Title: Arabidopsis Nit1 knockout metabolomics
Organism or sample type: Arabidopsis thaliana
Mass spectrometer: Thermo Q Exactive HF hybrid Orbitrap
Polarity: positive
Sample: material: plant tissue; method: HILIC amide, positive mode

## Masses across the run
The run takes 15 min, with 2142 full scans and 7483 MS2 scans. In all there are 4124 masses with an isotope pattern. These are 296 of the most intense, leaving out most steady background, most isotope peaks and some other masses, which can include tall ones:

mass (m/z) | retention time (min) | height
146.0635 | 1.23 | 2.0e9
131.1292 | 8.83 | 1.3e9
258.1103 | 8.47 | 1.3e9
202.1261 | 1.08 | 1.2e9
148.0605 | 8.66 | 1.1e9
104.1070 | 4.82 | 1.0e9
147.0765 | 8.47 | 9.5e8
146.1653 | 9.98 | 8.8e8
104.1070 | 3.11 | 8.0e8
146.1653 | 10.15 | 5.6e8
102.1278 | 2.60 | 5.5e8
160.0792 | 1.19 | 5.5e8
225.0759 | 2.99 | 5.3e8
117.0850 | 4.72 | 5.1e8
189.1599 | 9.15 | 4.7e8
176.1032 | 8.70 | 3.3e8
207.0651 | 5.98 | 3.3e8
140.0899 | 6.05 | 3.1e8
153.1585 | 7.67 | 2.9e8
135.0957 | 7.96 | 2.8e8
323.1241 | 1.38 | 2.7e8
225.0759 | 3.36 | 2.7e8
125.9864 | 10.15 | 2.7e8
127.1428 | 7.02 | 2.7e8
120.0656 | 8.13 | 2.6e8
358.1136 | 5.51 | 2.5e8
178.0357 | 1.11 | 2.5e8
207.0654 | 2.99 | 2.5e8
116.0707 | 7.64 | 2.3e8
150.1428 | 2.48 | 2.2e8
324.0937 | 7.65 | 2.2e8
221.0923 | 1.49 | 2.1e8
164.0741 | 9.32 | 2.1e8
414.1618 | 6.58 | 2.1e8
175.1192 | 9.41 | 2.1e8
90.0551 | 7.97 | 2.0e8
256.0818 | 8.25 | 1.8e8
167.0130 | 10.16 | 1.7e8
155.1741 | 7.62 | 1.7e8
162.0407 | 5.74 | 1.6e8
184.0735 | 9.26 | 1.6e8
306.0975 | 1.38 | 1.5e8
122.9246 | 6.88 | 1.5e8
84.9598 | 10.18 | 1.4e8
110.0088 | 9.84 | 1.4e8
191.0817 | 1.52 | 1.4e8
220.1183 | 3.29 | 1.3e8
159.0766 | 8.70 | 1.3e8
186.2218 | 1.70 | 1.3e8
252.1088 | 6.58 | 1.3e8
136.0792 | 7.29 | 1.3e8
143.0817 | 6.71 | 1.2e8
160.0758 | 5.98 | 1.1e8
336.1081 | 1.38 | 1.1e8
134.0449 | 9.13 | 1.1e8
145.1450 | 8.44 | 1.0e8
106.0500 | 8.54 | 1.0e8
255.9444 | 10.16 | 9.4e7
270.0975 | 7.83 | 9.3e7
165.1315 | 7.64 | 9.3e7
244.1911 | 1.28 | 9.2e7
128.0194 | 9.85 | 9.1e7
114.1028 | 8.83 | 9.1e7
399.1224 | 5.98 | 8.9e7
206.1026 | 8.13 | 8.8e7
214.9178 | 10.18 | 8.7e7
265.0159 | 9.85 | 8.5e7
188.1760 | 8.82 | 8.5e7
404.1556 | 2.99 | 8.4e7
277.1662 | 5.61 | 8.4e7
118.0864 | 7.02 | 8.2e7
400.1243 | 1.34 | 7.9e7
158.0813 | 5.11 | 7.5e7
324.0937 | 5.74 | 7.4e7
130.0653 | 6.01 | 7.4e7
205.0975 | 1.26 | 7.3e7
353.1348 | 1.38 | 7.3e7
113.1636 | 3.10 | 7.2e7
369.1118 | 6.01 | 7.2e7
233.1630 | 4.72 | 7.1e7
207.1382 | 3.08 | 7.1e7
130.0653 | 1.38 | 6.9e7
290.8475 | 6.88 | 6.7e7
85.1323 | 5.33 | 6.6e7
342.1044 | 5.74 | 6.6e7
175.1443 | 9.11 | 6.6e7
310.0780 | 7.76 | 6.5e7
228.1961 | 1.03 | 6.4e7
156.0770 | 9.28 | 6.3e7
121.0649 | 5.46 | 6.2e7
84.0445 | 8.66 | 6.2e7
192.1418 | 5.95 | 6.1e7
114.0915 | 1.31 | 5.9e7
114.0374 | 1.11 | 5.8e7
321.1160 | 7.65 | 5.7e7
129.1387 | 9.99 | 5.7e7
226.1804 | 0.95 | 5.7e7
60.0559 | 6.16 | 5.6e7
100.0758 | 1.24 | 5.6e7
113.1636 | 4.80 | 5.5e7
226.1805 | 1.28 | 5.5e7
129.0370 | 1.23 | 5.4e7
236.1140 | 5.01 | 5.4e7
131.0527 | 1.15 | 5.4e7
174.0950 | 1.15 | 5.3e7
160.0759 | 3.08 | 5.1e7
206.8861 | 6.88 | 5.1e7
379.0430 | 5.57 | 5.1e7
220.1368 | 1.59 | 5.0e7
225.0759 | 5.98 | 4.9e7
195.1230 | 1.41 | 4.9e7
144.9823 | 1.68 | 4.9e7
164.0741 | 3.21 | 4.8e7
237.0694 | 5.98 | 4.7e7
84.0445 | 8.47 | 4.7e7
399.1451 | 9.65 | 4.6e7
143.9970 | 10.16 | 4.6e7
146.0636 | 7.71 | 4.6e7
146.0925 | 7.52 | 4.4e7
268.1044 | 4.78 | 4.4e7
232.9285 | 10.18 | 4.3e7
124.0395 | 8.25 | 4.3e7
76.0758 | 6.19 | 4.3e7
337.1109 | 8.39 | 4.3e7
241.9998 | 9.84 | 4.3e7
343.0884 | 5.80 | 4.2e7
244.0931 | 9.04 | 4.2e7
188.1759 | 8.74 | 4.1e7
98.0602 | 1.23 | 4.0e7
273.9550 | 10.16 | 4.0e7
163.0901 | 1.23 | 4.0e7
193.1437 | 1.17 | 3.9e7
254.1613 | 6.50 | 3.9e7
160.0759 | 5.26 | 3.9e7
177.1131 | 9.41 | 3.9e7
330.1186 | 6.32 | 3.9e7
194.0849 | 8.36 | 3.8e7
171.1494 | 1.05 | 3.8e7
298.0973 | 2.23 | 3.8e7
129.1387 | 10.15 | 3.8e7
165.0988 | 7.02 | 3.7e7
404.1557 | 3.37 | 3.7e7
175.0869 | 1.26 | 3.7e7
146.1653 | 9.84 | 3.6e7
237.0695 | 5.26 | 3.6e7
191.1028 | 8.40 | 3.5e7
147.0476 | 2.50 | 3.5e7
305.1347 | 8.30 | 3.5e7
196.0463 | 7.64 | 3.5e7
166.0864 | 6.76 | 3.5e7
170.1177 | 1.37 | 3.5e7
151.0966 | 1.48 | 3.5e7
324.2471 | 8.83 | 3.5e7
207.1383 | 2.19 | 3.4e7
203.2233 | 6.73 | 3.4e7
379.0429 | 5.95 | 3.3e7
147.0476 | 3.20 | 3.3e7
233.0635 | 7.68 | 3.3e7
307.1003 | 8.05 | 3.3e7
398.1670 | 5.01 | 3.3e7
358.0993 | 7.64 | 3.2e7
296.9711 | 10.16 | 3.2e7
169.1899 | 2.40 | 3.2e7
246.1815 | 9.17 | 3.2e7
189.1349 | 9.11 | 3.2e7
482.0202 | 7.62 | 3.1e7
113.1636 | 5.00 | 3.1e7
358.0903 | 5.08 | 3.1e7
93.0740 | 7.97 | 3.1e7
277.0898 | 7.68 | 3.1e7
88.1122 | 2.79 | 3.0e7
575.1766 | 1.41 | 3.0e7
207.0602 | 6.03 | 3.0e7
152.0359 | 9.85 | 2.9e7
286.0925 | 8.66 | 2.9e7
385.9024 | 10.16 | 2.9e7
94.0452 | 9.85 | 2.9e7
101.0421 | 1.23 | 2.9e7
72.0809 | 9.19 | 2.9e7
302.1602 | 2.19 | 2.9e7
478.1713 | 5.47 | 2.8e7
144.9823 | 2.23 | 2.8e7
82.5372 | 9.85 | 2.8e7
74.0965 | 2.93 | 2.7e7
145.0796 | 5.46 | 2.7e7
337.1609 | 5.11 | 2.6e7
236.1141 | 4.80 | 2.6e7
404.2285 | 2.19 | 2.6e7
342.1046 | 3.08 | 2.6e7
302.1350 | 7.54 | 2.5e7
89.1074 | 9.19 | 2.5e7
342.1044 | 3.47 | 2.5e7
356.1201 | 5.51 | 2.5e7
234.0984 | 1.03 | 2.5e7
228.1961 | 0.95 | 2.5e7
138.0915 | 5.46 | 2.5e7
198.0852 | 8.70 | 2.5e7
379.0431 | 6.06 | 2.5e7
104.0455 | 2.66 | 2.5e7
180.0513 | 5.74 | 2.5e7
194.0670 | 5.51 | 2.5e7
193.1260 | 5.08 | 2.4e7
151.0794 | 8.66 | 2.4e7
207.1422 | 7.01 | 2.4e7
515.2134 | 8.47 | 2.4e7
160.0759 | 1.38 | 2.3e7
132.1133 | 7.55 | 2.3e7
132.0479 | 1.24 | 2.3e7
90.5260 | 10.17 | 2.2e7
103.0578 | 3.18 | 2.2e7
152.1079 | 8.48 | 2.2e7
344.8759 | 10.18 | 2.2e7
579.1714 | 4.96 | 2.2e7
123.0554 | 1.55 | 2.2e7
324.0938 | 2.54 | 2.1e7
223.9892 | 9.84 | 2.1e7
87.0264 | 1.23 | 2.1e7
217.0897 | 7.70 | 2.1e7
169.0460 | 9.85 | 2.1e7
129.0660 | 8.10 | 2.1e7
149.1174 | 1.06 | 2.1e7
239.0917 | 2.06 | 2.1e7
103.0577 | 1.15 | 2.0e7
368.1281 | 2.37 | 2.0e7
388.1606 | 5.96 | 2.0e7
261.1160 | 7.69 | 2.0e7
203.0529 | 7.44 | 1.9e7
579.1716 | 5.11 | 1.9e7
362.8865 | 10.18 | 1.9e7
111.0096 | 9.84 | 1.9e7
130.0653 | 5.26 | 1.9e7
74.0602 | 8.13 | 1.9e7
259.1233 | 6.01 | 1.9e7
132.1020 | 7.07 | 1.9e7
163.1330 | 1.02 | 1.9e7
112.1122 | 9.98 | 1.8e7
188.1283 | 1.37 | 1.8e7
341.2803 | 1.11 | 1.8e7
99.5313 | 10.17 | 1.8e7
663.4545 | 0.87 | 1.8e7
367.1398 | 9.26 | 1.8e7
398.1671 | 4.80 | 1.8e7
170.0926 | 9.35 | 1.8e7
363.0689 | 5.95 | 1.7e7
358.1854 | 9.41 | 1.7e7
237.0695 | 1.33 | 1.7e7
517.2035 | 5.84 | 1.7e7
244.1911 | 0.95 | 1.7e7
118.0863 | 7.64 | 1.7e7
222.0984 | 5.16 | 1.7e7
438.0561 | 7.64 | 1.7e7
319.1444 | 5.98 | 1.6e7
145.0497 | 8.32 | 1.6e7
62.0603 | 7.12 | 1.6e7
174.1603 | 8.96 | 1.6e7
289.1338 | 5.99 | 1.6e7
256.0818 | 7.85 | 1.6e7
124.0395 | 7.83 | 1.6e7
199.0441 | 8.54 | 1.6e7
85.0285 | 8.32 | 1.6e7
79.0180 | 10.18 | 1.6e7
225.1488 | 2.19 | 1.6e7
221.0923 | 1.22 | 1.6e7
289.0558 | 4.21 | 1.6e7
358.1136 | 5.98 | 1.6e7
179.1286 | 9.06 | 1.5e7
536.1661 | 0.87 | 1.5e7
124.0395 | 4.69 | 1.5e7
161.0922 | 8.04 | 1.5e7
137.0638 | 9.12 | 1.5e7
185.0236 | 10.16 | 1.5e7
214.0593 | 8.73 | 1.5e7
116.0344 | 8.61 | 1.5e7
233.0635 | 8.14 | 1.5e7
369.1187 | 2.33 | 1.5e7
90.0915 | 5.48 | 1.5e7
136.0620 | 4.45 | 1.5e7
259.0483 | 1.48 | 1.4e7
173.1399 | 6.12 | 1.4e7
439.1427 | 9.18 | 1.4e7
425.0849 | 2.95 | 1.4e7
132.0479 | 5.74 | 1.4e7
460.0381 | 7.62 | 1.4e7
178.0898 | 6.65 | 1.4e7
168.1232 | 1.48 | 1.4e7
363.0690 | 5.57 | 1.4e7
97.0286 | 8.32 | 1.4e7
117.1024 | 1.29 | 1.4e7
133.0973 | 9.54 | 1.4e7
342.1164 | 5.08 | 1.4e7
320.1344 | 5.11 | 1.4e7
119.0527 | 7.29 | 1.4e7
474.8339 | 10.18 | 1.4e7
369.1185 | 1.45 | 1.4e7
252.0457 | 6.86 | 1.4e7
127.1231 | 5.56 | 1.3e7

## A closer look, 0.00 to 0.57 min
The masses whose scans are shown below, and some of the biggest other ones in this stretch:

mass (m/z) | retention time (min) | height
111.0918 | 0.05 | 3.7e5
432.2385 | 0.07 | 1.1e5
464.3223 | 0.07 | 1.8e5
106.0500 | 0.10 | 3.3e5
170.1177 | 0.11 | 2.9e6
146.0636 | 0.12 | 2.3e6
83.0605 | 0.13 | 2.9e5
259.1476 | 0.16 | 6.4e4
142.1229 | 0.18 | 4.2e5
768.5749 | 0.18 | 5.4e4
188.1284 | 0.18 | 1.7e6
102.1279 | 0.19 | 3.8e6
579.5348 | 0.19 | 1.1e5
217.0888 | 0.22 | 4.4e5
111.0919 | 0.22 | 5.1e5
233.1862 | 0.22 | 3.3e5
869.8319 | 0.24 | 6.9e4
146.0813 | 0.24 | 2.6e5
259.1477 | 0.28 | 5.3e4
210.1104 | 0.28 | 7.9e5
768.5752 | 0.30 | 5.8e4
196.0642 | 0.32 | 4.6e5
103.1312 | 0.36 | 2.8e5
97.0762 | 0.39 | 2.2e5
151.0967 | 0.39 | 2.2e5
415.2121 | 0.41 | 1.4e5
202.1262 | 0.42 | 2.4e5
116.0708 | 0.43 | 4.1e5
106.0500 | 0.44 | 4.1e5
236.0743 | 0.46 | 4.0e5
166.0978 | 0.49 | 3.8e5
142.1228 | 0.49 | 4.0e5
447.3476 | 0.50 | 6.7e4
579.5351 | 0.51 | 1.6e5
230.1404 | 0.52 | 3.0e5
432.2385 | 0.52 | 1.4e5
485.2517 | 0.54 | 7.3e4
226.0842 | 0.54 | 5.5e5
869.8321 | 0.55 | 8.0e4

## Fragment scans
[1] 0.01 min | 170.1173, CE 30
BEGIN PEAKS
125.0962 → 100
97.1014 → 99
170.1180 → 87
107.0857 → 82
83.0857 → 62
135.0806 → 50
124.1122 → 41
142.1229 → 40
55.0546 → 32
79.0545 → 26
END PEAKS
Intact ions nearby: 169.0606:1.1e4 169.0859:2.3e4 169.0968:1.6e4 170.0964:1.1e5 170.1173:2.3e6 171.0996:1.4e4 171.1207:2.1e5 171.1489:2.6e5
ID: Ion formula C9H16NO2+; adduct and structure open. Confidence 1.00.
Peak formulas, by exact mass: 55.0546 C4H7+ | 79.0545 C6H7+ | 83.0857 C6H11+ | 97.1014 C7H13+ | 107.0857 C8H11+ | 124.1122 C8H14N+ | 125.0962 C8H13O+ | 135.0806 C9H11O+ | 142.1229 C8H16NO+ | 170.1180 C9H16NO2+ precursor

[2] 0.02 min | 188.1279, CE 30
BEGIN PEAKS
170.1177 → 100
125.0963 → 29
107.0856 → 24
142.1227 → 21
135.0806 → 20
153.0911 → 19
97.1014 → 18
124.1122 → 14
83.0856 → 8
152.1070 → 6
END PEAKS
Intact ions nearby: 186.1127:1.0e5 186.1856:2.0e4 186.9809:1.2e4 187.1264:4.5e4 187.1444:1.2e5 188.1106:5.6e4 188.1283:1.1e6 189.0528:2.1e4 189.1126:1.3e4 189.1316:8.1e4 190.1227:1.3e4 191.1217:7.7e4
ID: Ion C9H18NO3+, likely [M+H]+ of C9H17NO3; structure open. Confidence 0.98. Likely class: Fatty Acyls.
Structure candidates for C9H17NO3 [M+H]+, most likely first: 9-amino-9-oxononanoic acid, NC(=O)CCCCCCCC(=O)O 0.35 | 8-amino-7-oxononanoic acid, CC(N)C(=O)CCCCCC(=O)O 0.07 | 8-amino-2-methyl-8-oxooctanoic acid, CC(CCCCCC(N)=O)C(=O)O 0.05 | other 0.53
Peak formulas, by exact mass: 83.0856 C6H11+ | 97.1014 C7H13+ | 107.0856 C8H11+ | 124.1122 C8H14N+ | 125.0963 C8H13O+ | 135.0806 C9H11O+ | 142.1227 C8H16NO+ | 152.1070 C9H14NO+ | 153.0911 C9H13O2+ | 170.1177 C9H16NO2+

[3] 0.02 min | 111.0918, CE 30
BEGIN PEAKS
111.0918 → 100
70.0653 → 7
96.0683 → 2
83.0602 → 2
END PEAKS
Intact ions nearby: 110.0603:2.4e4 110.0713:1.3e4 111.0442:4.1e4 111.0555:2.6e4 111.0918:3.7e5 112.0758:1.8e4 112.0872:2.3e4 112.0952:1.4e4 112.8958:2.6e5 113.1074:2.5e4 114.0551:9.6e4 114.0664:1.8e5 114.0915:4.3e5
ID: Ion formula C6H11N2+; adduct and structure open. Confidence 0.99.
Peak formulas, by exact mass: 70.0653 C4H8N+ | 83.0602 C4H7N2+ | 111.0918 C6H11N2+ precursor

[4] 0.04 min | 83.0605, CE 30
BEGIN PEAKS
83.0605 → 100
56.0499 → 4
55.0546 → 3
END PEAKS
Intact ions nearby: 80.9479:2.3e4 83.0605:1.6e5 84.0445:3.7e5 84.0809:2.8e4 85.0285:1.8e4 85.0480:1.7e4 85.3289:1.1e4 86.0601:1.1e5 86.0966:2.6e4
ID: Ion C4H7N2+, likely [M+H]+ of C4H6N2; structure open. Confidence 0.93.
Structure candidates for C4H6N2 [M+H]+, most likely first: Fomepizole, Cc1cn[nH]c1 0.19 | 4-methylimidazole, Cc1cnc[nH]1 0.05 | N-methylpyrazole, Cn1cccn1 0.04 | 5-methyl-1H-pyrazole, Cc1ccn[nH]1 0.03 | 1-Methylimidazole, Cn1ccnc1 0.03 | other 0.66
Peak formulas, by exact mass: 56.0499 C3H6N+ | 83.0605 C4H7N2+ precursor

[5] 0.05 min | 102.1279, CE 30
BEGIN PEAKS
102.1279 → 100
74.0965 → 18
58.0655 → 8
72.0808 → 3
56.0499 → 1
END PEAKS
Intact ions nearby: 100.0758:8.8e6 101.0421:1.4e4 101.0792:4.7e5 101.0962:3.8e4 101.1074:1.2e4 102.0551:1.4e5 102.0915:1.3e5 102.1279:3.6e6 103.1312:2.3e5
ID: Ion C6H16N+, likely [M+H]+ of C6H15N; structure open. Confidence 0.92. Likely class: Organonitrogen compounds.
Structure candidates for C6H15N [M+H]+, most likely first: Triethylamine, CCN(CC)CC 0.45 | other 0.55
Peak formulas, by exact mass: 58.0655 C3H8N+ | 72.0808 C4H10N+ | 74.0965 C4H12N+ | 102.1279 C6H16N+ precursor

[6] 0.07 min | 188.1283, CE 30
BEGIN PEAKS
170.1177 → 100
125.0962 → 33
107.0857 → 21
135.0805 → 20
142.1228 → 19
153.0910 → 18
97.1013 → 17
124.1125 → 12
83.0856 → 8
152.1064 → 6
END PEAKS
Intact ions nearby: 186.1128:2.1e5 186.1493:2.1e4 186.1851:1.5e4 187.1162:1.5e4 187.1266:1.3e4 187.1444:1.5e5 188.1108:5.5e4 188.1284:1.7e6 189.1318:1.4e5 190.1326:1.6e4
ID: Level 3: related to the [M+H]+ ion of Azelaic acid, O=C(O)CCCCCCCC(=O)O, with +HN -O (-0.9840 Da). (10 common, 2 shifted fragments) Likely C9H17NO3, observed as [M+H]+. Reads as O replaced by NH (such as acid to amide). The formula is firmer than the structure.
Peak formulas, by exact mass: 83.0856 C6H11+ | 97.1013 C7H13+ | 107.0857 C8H11+ | 124.1125 C8H14N+ | 125.0962 C8H13O+ | 135.0805 C9H11O+ | 142.1228 C8H16NO+ | 152.1064 C9H14NO+ | 153.0910 C9H13O2+ | 170.1177 C9H16NO2+

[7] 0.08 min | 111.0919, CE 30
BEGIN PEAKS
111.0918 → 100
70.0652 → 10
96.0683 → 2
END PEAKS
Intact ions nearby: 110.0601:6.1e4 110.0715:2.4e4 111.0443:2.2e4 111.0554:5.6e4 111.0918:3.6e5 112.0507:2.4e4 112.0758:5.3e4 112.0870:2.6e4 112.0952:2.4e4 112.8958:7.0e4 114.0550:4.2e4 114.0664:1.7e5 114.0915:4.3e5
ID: Ion formula C6H11N2+; adduct and structure open. Confidence 0.99.
Peak formulas, by exact mass: 70.0652 C4H8N+ | 111.0918 C6H11N2+ precursor

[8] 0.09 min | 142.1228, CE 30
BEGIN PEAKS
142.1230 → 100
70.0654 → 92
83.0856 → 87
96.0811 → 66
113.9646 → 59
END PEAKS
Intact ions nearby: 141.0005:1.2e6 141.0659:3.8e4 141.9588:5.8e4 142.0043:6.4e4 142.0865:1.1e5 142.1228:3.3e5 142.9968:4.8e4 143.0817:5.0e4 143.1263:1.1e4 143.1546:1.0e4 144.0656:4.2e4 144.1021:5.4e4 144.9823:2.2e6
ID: Ion formula C8H16NO+; adduct and structure open. Confidence 1.00.
Structure candidates for C8H17NO2 [M+H-H2O]+, most likely first: Pregabalin, CC(C)CC(CN)CC(=O)O 0.14 | other 0.86
Peak formulas, by exact mass: 70.0654 C4H8N+ | 83.0856 C6H11+ | 96.0811 C6H10N+ | 142.1230 C8H16NO+ precursor

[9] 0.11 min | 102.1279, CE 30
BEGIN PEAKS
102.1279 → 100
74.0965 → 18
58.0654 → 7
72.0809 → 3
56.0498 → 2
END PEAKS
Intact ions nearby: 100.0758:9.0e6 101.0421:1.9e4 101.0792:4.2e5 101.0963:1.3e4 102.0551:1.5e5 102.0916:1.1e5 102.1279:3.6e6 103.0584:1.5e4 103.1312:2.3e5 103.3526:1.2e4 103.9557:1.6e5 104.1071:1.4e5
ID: Ion C6H16N+, likely [M+H]+ of C6H15N; structure open. Confidence 0.92. Likely class: Organonitrogen compounds.
Structure candidates for C6H15N [M+H]+, most likely first: Triethylamine, CCN(CC)CC 0.45 | other 0.55
Peak formulas, by exact mass: 58.0654 C3H8N+ | 72.0809 C4H10N+ | 74.0965 C4H12N+ | 102.1279 C6H16N+ precursor

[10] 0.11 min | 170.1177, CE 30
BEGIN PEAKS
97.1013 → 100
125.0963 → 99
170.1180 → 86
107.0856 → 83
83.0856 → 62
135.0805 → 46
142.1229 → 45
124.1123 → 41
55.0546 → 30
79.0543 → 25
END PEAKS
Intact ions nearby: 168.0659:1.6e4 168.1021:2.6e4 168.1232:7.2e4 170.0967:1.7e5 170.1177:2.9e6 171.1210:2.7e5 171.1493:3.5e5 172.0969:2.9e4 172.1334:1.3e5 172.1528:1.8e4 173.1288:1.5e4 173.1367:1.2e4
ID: Ion formula C9H16NO2+; adduct and structure open. Confidence 1.00.
Peak formulas, by exact mass: 55.0546 C4H7+ | 79.0543 C6H7+ | 83.0856 C6H11+ | 97.1013 C7H13+ | 107.0856 C8H11+ | 124.1123 C8H14N+ | 125.0963 C8H13O+ | 135.0805 C9H11O+ | 142.1229 C8H16NO+ | 170.1180 C9H16NO2+ precursor

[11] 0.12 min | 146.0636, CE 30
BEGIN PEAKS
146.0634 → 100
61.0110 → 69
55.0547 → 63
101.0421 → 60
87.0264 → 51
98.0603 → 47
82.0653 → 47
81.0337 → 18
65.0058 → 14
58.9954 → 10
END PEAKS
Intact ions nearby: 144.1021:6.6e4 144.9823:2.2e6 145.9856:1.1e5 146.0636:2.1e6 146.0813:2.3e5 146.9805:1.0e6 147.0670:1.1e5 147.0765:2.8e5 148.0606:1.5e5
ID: Ion formula C6H12NOS+; adduct and structure open. Confidence 1.00. Likely class: Sulfoxides.
Peak formulas, by exact mass: 55.0547 C4H7+ | 58.9954 C2H3S+ | 61.0110 C2H5S+ | 65.0058 CH5OS+ | 81.0337 C5H5O+ | 82.0653 C5H8N+ | 87.0264 C4H7S+ | 98.0603 C5H8NO+ | 101.0421 C5H9S+ | 146.0634 C6H12NOS+ precursor

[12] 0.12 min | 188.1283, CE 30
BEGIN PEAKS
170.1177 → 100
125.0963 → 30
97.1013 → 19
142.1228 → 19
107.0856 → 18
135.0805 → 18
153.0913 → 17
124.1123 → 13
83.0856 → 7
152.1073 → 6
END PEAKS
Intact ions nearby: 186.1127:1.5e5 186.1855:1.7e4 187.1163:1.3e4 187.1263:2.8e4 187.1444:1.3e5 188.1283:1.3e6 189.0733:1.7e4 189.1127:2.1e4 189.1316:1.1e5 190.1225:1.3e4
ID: Ion C9H18NO3+, likely [M+H]+ of C9H17NO3; structure open. Confidence 0.98.
Structure candidates for C9H17NO3 [M+H]+, most likely first: 9-amino-9-oxononanoic acid, NC(=O)CCCCCCCC(=O)O 0.35 | 8-amino-7-oxononanoic acid, CC(N)C(=O)CCCCCC(=O)O 0.07 | 8-amino-2-methyl-8-oxooctanoic acid, CC(CCCCCC(N)=O)C(=O)O 0.05 | other 0.53
Peak formulas, by exact mass: 83.0856 C6H11+ | 97.1013 C7H13+ | 107.0856 C8H11+ | 124.1123 C8H14N+ | 125.0963 C8H13O+ | 135.0805 C9H11O+ | 142.1228 C8H16NO+ | 152.1073 C9H14NO+ | 153.0913 C9H13O2+ | 170.1177 C9H16NO2+

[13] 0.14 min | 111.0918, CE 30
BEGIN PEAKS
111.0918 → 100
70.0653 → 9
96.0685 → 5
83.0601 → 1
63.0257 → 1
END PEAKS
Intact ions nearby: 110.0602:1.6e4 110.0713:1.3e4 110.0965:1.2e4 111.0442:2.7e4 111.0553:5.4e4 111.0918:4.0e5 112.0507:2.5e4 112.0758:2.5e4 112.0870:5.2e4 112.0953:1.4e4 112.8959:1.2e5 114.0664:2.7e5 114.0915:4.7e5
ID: Ion formula C6H11N2+; adduct and structure open. Confidence 0.99.
Peak formulas, by exact mass: 70.0653 C4H8N+ | 83.0601 C4H7N2+ | 111.0918 C6H11N2+ precursor

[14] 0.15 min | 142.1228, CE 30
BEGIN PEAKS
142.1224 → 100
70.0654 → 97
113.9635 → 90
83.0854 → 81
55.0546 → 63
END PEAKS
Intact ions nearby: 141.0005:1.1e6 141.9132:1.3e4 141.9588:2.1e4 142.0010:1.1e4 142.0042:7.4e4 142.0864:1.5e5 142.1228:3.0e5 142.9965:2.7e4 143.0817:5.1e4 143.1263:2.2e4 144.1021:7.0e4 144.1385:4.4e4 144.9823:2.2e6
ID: Ion formula C8H16NO+; adduct and structure open. Confidence 1.00.
Structure candidates for C8H17NO2 [M+H-H2O]+, most likely first: Pregabalin, CC(C)CC(CN)CC(=O)O 0.17 | other 0.83
Peak formulas, by exact mass: 55.0546 C4H7+ | 70.0654 C4H8N+ | 83.0854 C6H11+ | 142.1224 C8H16NO+ precursor

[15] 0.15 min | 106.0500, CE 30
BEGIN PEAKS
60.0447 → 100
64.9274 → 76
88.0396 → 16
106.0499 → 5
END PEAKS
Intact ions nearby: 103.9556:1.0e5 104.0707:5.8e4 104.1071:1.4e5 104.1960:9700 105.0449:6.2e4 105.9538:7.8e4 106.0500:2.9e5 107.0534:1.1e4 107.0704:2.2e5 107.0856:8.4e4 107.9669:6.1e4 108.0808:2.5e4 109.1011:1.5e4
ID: Ion C3H8NO3+, likely [M+H]+ of C3H7NO3; structure open. Confidence 0.97. Likely class: Carboxylic acids and derivatives.
Structure candidates for C3H7NO3 [M+H]+, most likely first: SERINE, NC(CO)C(=O)O 0.41 | other 0.59
Peak formulas, by exact mass: 60.0447 C2H6NO+ | 88.0396 C3H6NO2+ | 106.0499 C3H8NO3+ precursor

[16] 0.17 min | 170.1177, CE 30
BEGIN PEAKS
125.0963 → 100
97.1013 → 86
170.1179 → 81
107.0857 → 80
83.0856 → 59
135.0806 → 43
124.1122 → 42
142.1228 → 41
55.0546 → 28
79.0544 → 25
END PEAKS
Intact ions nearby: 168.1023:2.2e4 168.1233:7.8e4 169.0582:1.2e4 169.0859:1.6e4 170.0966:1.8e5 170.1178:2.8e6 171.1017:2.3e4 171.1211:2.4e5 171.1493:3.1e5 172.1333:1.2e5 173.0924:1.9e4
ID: Ion formula C9H16NO2+; adduct and structure open. Confidence 1.00.
Peak formulas, by exact mass: 55.0546 C4H7+ | 79.0544 C6H7+ | 83.0856 C6H11+ | 97.1013 C7H13+ | 107.0857 C8H11+ | 124.1122 C8H14N+ | 125.0963 C8H13O+ | 135.0806 C9H11O+ | 142.1228 C8H16NO+ | 170.1179 C9H16NO2+ precursor

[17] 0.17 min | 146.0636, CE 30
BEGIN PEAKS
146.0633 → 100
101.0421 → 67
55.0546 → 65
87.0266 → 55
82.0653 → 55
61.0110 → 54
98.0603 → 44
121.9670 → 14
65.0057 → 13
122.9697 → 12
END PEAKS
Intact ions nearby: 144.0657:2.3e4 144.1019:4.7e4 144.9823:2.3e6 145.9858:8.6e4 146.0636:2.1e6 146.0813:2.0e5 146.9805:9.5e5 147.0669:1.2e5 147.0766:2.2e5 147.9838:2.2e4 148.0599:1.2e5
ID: Ion formula C6H12NOS+; adduct and structure open. Confidence 0.93.
Peak formulas, by exact mass: 55.0546 C4H7+ | 61.0110 C2H5S+ | 65.0057 CH5OS+ | 82.0653 C5H8N+ | 87.0266 C4H7S+ | 98.0603 C5H8NO+ | 101.0421 C5H9S+ | 146.0633 C6H12NOS+ precursor

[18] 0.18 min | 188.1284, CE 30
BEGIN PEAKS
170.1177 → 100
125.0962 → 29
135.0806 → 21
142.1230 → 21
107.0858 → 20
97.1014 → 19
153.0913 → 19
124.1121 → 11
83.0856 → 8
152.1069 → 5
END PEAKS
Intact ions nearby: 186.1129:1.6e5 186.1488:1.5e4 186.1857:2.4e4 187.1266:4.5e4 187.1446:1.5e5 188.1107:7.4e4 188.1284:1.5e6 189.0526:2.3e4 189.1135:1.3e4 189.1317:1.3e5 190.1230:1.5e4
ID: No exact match. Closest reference: Azelaic acid, O=C(O)CCCCCCCC(=O)O ([M+H]+ 189.1121), shifted by -0.9840 (+HN -O). 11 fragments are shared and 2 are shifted. That gives C9H17NO3 ([M+H]+). Likely change: O replaced by NH (such as acid to amide). Treat the relationship as a lead only.
Peak formulas, by exact mass: 83.0856 C6H11+ | 97.1014 C7H13+ | 107.0858 C8H11+ | 124.1121 C8H14N+ | 125.0962 C8H13O+ | 135.0806 C9H11O+ | 142.1230 C8H16NO+ | 152.1069 C9H14NO+ | 153.0913 C9H13O2+ | 170.1177 C9H16NO2+

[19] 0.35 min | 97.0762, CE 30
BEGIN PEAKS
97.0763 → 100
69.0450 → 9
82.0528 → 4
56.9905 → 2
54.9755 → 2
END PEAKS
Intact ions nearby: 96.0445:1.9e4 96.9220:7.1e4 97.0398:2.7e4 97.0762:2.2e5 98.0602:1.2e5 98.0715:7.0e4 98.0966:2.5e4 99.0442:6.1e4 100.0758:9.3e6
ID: Ion C5H9N2+, likely [M+H]+ of C5H8N2; structure open. Confidence 0.78.
Structure candidates, most likely first: 2-ethyl-1H-imidazole, CCc1ncc[nH]1 as [M+H]+ 0.27 | 5-ethyl-1H-imidazole, CCc1cnc[nH]1 as [M+H]+ 0.14 | 1,3-dimethylimidazolium, Cn1cc[n+](C)c1 as [M]+ 0.05 | other 0.54
Peak formulas, by exact mass: 69.0450 C3H5N2+ | 97.0763 C5H9N2+ precursor

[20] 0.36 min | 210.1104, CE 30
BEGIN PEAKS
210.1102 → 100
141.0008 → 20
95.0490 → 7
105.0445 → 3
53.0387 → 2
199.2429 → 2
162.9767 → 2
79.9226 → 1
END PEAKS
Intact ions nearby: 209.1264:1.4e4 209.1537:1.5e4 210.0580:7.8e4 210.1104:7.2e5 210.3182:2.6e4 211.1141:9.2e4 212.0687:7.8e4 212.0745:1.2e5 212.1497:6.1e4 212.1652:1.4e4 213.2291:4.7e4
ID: Ion formula probably C9H17NNaO3+. Another ion of the same compound would help confirm this.

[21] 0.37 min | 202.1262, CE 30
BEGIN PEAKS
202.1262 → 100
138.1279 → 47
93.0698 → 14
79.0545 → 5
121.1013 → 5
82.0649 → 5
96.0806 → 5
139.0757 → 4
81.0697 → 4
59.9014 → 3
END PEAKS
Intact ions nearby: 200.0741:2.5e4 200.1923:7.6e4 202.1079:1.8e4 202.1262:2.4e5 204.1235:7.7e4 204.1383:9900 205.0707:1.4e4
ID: Likely 9-methanesulfinylnonanenitrile, C[S+]([O-])CCCCCCCCC#N or a close isomer (C10H19NOS, [M+H]+). Confidence 0.89. Likely class: Sulfoxides.
Structure candidates for C10H19NOS [M+H]+, most likely first: 9-methanesulfinylnonanenitrile, C[S+]([O-])CCCCCCCCC#N 0.45 | other 0.55
Peak formulas, by exact mass: 79.0545 C6H7+ | 81.0697 C6H9+ | 82.0649 C5H8N+ | 93.0698 C7H9+ | 96.0806 C6H10N+ | 121.1013 C9H13+ | 138.1279 C9H16N+ | 202.1262 C10H20NOS+ precursor

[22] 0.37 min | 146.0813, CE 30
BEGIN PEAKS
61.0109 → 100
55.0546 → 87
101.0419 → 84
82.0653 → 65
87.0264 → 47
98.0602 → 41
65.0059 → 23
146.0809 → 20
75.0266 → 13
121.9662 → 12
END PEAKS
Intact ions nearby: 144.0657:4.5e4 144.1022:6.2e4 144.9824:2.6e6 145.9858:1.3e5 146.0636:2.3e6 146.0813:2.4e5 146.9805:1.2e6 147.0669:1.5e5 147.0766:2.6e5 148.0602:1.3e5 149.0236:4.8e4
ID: Ion formula C6H12NO3+; adduct and structure open. The spectrum may be mixed.

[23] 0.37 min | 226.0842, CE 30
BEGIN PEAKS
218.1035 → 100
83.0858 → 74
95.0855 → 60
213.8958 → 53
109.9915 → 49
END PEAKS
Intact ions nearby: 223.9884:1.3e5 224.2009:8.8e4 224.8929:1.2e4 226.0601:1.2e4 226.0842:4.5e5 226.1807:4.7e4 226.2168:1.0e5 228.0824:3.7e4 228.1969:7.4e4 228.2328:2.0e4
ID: Ion formula C9H17KNO3+; adduct and structure open. Another ion of the same compound would help confirm this.

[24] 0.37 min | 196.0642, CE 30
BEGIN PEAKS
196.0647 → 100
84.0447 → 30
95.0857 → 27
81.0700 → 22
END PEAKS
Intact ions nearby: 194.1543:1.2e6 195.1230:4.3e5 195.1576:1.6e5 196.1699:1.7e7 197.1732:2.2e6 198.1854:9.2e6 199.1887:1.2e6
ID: Ion C6H14NO4S+, likely [M+H]+ of C6H13NO4S; structure open. This scan alone may not settle the call. Confidence 0.79. The spectrum may be mixed.
Structure candidates for C6H13NO4S [M+H]+, most likely first: MES, O=S(=O)(O)CCN1CCOCC1 0.10 | other 0.90
Peak formulas, by exact mass: 81.0700 C6H9+ | 84.0447 C4H6NO+ | 196.0647 C6H14NO4S+ precursor

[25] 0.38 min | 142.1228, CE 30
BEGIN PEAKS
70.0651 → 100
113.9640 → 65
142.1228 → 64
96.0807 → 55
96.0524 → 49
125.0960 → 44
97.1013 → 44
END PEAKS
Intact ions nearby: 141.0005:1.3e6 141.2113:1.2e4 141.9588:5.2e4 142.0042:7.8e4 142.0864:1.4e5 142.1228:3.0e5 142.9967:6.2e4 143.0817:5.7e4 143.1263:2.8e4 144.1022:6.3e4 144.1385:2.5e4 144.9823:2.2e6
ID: Ion C8H16NO+, likely [M+H]+ of C8H15NO; structure open. Confidence 0.81.
Peak formulas, by exact mass: 70.0651 C4H8N+ | 96.0807 C6H10N+ | 97.1013 C7H13+ | 125.0960 C8H13O+ | 142.1228 C8H16NO+ precursor

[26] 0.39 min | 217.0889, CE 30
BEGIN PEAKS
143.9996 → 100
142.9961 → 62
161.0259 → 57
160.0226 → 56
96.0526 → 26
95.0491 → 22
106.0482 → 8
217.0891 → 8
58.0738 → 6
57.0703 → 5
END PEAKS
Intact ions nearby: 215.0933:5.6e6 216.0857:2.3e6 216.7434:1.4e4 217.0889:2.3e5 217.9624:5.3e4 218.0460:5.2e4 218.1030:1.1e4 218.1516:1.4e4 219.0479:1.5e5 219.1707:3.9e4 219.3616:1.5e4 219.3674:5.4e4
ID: Reads as magnesium adduct ion (MgC4H16N3O4Na+). Confidence 0.55.

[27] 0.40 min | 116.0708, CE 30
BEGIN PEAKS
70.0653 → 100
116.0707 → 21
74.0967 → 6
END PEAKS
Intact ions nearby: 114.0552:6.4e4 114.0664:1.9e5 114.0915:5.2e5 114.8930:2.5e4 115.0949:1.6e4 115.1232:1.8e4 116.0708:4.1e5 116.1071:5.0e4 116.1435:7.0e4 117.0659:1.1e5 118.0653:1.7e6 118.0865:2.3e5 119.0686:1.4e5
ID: Likely Proline, O=C(O)C1CCCN1 or a close isomer (C5H9NO2, [M+H]+). Confidence 0.79. Likely class: Carboxylic acids and derivatives.
Structure candidates for C5H9NO2 [M+H]+, most likely first: Proline, O=C(O)C1CCCN1 0.43 | 2-(prop-1-enylamino)acetic acid, CC=CNCC(=O)O 0.03 | other 0.54
Peak formulas, by exact mass: 70.0653 C4H8N+ | 116.0707 C5H10NO2+ precursor

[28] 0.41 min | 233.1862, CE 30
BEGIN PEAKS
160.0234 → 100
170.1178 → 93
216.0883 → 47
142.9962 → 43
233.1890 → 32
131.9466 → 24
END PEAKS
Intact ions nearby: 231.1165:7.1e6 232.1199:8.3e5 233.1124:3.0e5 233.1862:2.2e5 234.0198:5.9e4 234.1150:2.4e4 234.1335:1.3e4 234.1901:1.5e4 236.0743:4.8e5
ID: Ion formula probably C11H25N2O3+. Some main peaks are unassigned, so the spectrum may be mixed. The spectrum may be mixed.

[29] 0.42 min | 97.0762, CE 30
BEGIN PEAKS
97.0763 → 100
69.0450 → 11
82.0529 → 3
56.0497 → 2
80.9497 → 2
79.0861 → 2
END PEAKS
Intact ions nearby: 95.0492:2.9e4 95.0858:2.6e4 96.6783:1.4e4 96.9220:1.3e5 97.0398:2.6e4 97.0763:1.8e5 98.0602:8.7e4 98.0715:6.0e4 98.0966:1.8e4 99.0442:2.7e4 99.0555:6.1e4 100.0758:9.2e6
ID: Ion C5H9N2+, likely [M+H]+ of C5H8N2; structure open. Confidence 0.82.
Structure candidates for C5H8N2 [M+H]+, most likely first: 1,2-diazacyclohepta-2,3-diene, C1=CCCCNN=1 0.08 | 5-ethyl-1H-imidazole, CCc1cnc[nH]1 0.05 | 2-ethyl-1H-imidazole, CCc1ncc[nH]1 0.04 | other 0.83
Peak formulas, by exact mass: 56.0497 C3H6N+ | 69.0450 C3H5N2+ | 97.0763 C5H9N2+ precursor

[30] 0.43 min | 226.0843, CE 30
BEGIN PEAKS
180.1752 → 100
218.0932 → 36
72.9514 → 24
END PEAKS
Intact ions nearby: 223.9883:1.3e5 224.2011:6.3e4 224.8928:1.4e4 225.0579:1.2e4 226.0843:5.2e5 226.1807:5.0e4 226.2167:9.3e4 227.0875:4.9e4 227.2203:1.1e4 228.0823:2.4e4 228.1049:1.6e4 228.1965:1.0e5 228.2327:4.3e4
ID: Ion formula C9H17KNO3+; adduct and structure open. Another ion of the same compound would help confirm this.

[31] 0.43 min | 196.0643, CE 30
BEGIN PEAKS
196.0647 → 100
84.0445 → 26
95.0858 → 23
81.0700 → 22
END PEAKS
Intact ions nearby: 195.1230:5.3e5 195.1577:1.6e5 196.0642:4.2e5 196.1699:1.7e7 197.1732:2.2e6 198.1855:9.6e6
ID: Ion C6H14NO4S+, likely [M+H]+ of C6H13NO4S; structure open. This scan alone may not settle the call. Confidence 0.79. The spectrum may be mixed.
Structure candidates for C6H13NO4S [M+H]+, most likely first: MES, O=S(=O)(O)CCN1CCOCC1 0.10 | other 0.90
Peak formulas, by exact mass: 81.0700 C6H9+ | 84.0445 C4H6NO+ | 196.0647 C6H14NO4S+ precursor

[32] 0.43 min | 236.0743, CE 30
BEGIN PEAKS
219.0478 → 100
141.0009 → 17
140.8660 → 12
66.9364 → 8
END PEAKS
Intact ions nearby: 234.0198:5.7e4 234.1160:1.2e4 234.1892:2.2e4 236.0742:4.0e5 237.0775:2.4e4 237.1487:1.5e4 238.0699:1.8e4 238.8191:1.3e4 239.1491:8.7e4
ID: Ion formula probably C12H14NO2S+. Confidence 0.75.
Peak formulas, by exact mass: 141.0009 C6H5O2S+ | 219.0478 C12H11O2S+

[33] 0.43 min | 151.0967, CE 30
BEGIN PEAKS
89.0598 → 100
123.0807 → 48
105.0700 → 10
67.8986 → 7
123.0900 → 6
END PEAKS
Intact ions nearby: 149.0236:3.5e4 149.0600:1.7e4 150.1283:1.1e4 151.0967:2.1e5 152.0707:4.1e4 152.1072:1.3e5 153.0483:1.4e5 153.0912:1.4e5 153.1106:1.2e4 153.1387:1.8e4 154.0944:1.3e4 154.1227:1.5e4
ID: [M+H]+ of C6H14O4; best candidate, uncertain: Triethylene glycol, OCCOCCOCCO. Confidence 0.67. Likely class: Organooxygen compounds.
Structure candidates for C6H14O4 [M+H]+, most likely first: Triethylene glycol, OCCOCCOCCO 0.67 | other 0.33
Peak formulas, by exact mass: 89.0598 C4H9O2+

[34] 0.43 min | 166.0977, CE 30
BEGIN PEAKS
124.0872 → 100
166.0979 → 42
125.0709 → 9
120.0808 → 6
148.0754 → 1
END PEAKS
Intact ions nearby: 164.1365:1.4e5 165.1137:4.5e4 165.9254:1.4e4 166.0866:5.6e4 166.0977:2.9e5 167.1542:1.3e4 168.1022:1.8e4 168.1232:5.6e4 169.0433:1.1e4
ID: Ion C8H12N3O+, likely [M+H]+ of C8H11N3O; structure open. Confidence 0.86.
Peak formulas, by exact mass: 124.0872 C6H10N3+ | 125.0709 C6H9N2O+ | 166.0979 C8H12N3O+ precursor

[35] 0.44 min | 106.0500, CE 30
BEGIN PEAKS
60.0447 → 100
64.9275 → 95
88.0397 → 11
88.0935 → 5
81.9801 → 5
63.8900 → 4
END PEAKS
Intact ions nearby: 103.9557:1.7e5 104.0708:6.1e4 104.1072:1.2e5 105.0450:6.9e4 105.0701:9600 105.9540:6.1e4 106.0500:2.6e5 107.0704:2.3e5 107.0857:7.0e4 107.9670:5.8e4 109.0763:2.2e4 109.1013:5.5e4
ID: Ion C3H8NO3+, likely [M+H]+ of C3H7NO3; structure open. Confidence 0.90. Likely class: Carboxylic acids and derivatives. This scan alone may not settle the call.
Structure candidates for C3H7NO3 [M+H]+, most likely first: SERINE, NC(CO)C(=O)O 0.32 | [(1S)-1-carboxyethyl]-oxidoazanium, CC([NH2+][O-])C(=O)O 0.05 | Isoserine, NCC(O)C(=O)O 0.05 | other 0.58
Peak formulas, by exact mass: 60.0447 C2H6NO+ | 88.0397 C3H6NO2+

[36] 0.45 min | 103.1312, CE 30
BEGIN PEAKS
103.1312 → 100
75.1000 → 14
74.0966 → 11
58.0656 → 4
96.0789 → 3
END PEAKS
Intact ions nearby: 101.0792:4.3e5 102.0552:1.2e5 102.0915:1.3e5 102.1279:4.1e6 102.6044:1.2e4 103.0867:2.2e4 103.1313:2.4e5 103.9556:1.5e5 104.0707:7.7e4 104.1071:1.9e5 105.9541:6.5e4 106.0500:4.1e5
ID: Ion formula C6H16N+; adduct and structure open. What was isolated is the M+1 isotope of that ion.

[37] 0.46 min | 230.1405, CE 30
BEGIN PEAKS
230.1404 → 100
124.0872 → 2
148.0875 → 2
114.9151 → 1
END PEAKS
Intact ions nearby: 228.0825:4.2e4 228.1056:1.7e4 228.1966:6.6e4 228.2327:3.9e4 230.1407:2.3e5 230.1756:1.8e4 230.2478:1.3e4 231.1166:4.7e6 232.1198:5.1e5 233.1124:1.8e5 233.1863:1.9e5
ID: Ion formula C12H16N5+; adduct and structure open. Confidence 0.98. Likely class: Diazines. This scan alone may not settle the call.
Peak formulas, by exact mass: 124.0872 C6H10N3+ | 148.0875 C8H10N3+ | 230.1404 C12H16N5+ precursor

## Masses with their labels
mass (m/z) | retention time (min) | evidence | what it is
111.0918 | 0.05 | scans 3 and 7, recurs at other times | C6H11N2+ (perhaps background, or a peak's tail)
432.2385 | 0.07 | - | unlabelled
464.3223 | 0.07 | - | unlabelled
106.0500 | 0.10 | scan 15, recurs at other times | probably C3H7NO3 [M+H]+ (perhaps background, or a peak's tail)
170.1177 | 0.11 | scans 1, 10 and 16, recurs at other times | C9H16NO2+ (perhaps background, or a peak's tail)
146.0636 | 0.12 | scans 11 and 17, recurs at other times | C6H12NOS+ (perhaps background, or a peak's tail)
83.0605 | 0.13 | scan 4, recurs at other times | probably C4H6N2 [M+H]+ (perhaps background, or a peak's tail)
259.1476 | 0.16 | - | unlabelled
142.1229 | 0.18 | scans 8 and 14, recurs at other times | C8H16NO+ (perhaps background, or a peak's tail)
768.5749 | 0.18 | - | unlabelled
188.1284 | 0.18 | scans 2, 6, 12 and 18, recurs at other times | probably C9H17NO3 [M+H]+ (perhaps background, or a peak's tail)
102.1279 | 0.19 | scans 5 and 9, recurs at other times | probably C6H15N [M+H]+ (perhaps background, or a peak's tail)
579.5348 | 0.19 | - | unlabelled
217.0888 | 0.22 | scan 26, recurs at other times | probably a magnesium adduct ion (perhaps background, or a peak's tail)
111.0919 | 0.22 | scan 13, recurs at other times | C6H11N2+ (perhaps background, or a peak's tail)
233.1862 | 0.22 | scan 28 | tentatively C11H25N2O3+ (the spectrum may be mixed)
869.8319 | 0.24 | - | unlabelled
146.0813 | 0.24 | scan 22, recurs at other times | probably C6H12NO3+ (the spectrum may be mixed) (perhaps background, or a peak's tail)
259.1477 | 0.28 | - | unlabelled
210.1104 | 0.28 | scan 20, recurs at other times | tentatively C9H17NNaO3+ (perhaps background, or a peak's tail)
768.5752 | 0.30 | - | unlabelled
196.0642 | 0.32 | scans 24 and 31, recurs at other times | probably C6H13NO4S [M+H]+ (the spectrum may be mixed) (perhaps background, or a peak's tail)
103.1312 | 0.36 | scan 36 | perhaps an isotope peak of C6H16N+
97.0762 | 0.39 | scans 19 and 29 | probably C5H8N2 [M+H]+
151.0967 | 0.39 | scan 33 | tentatively Triethylene glycol, C6H14O4 [M+H]+, usually a lab contaminant
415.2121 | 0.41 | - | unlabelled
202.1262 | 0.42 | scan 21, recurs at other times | likely 9-methanesulfinylnonanenitrile or an isomer, C10H19NOS [M+H]+ (perhaps background, or a peak's tail)
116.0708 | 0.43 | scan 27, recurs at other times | likely Proline or an isomer, C5H9NO2 [M+H]+ (perhaps background, or a peak's tail)
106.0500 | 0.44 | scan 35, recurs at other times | probably C3H7NO3 [M+H]+ (perhaps background, or a peak's tail)
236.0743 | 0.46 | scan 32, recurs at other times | tentatively C12H14NO2S+ (perhaps background, or a peak's tail)
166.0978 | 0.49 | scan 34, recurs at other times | probably C8H11N3O [M+H]+ (perhaps background, or a peak's tail)
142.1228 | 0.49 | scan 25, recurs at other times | probably C8H15NO [M+H]+ (perhaps background, or a peak's tail)
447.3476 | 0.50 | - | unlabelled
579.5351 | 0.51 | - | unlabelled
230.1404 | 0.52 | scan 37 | probably C12H16N5+
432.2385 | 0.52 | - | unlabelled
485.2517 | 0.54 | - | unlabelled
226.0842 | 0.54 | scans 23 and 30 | probably C9H17KNO3+
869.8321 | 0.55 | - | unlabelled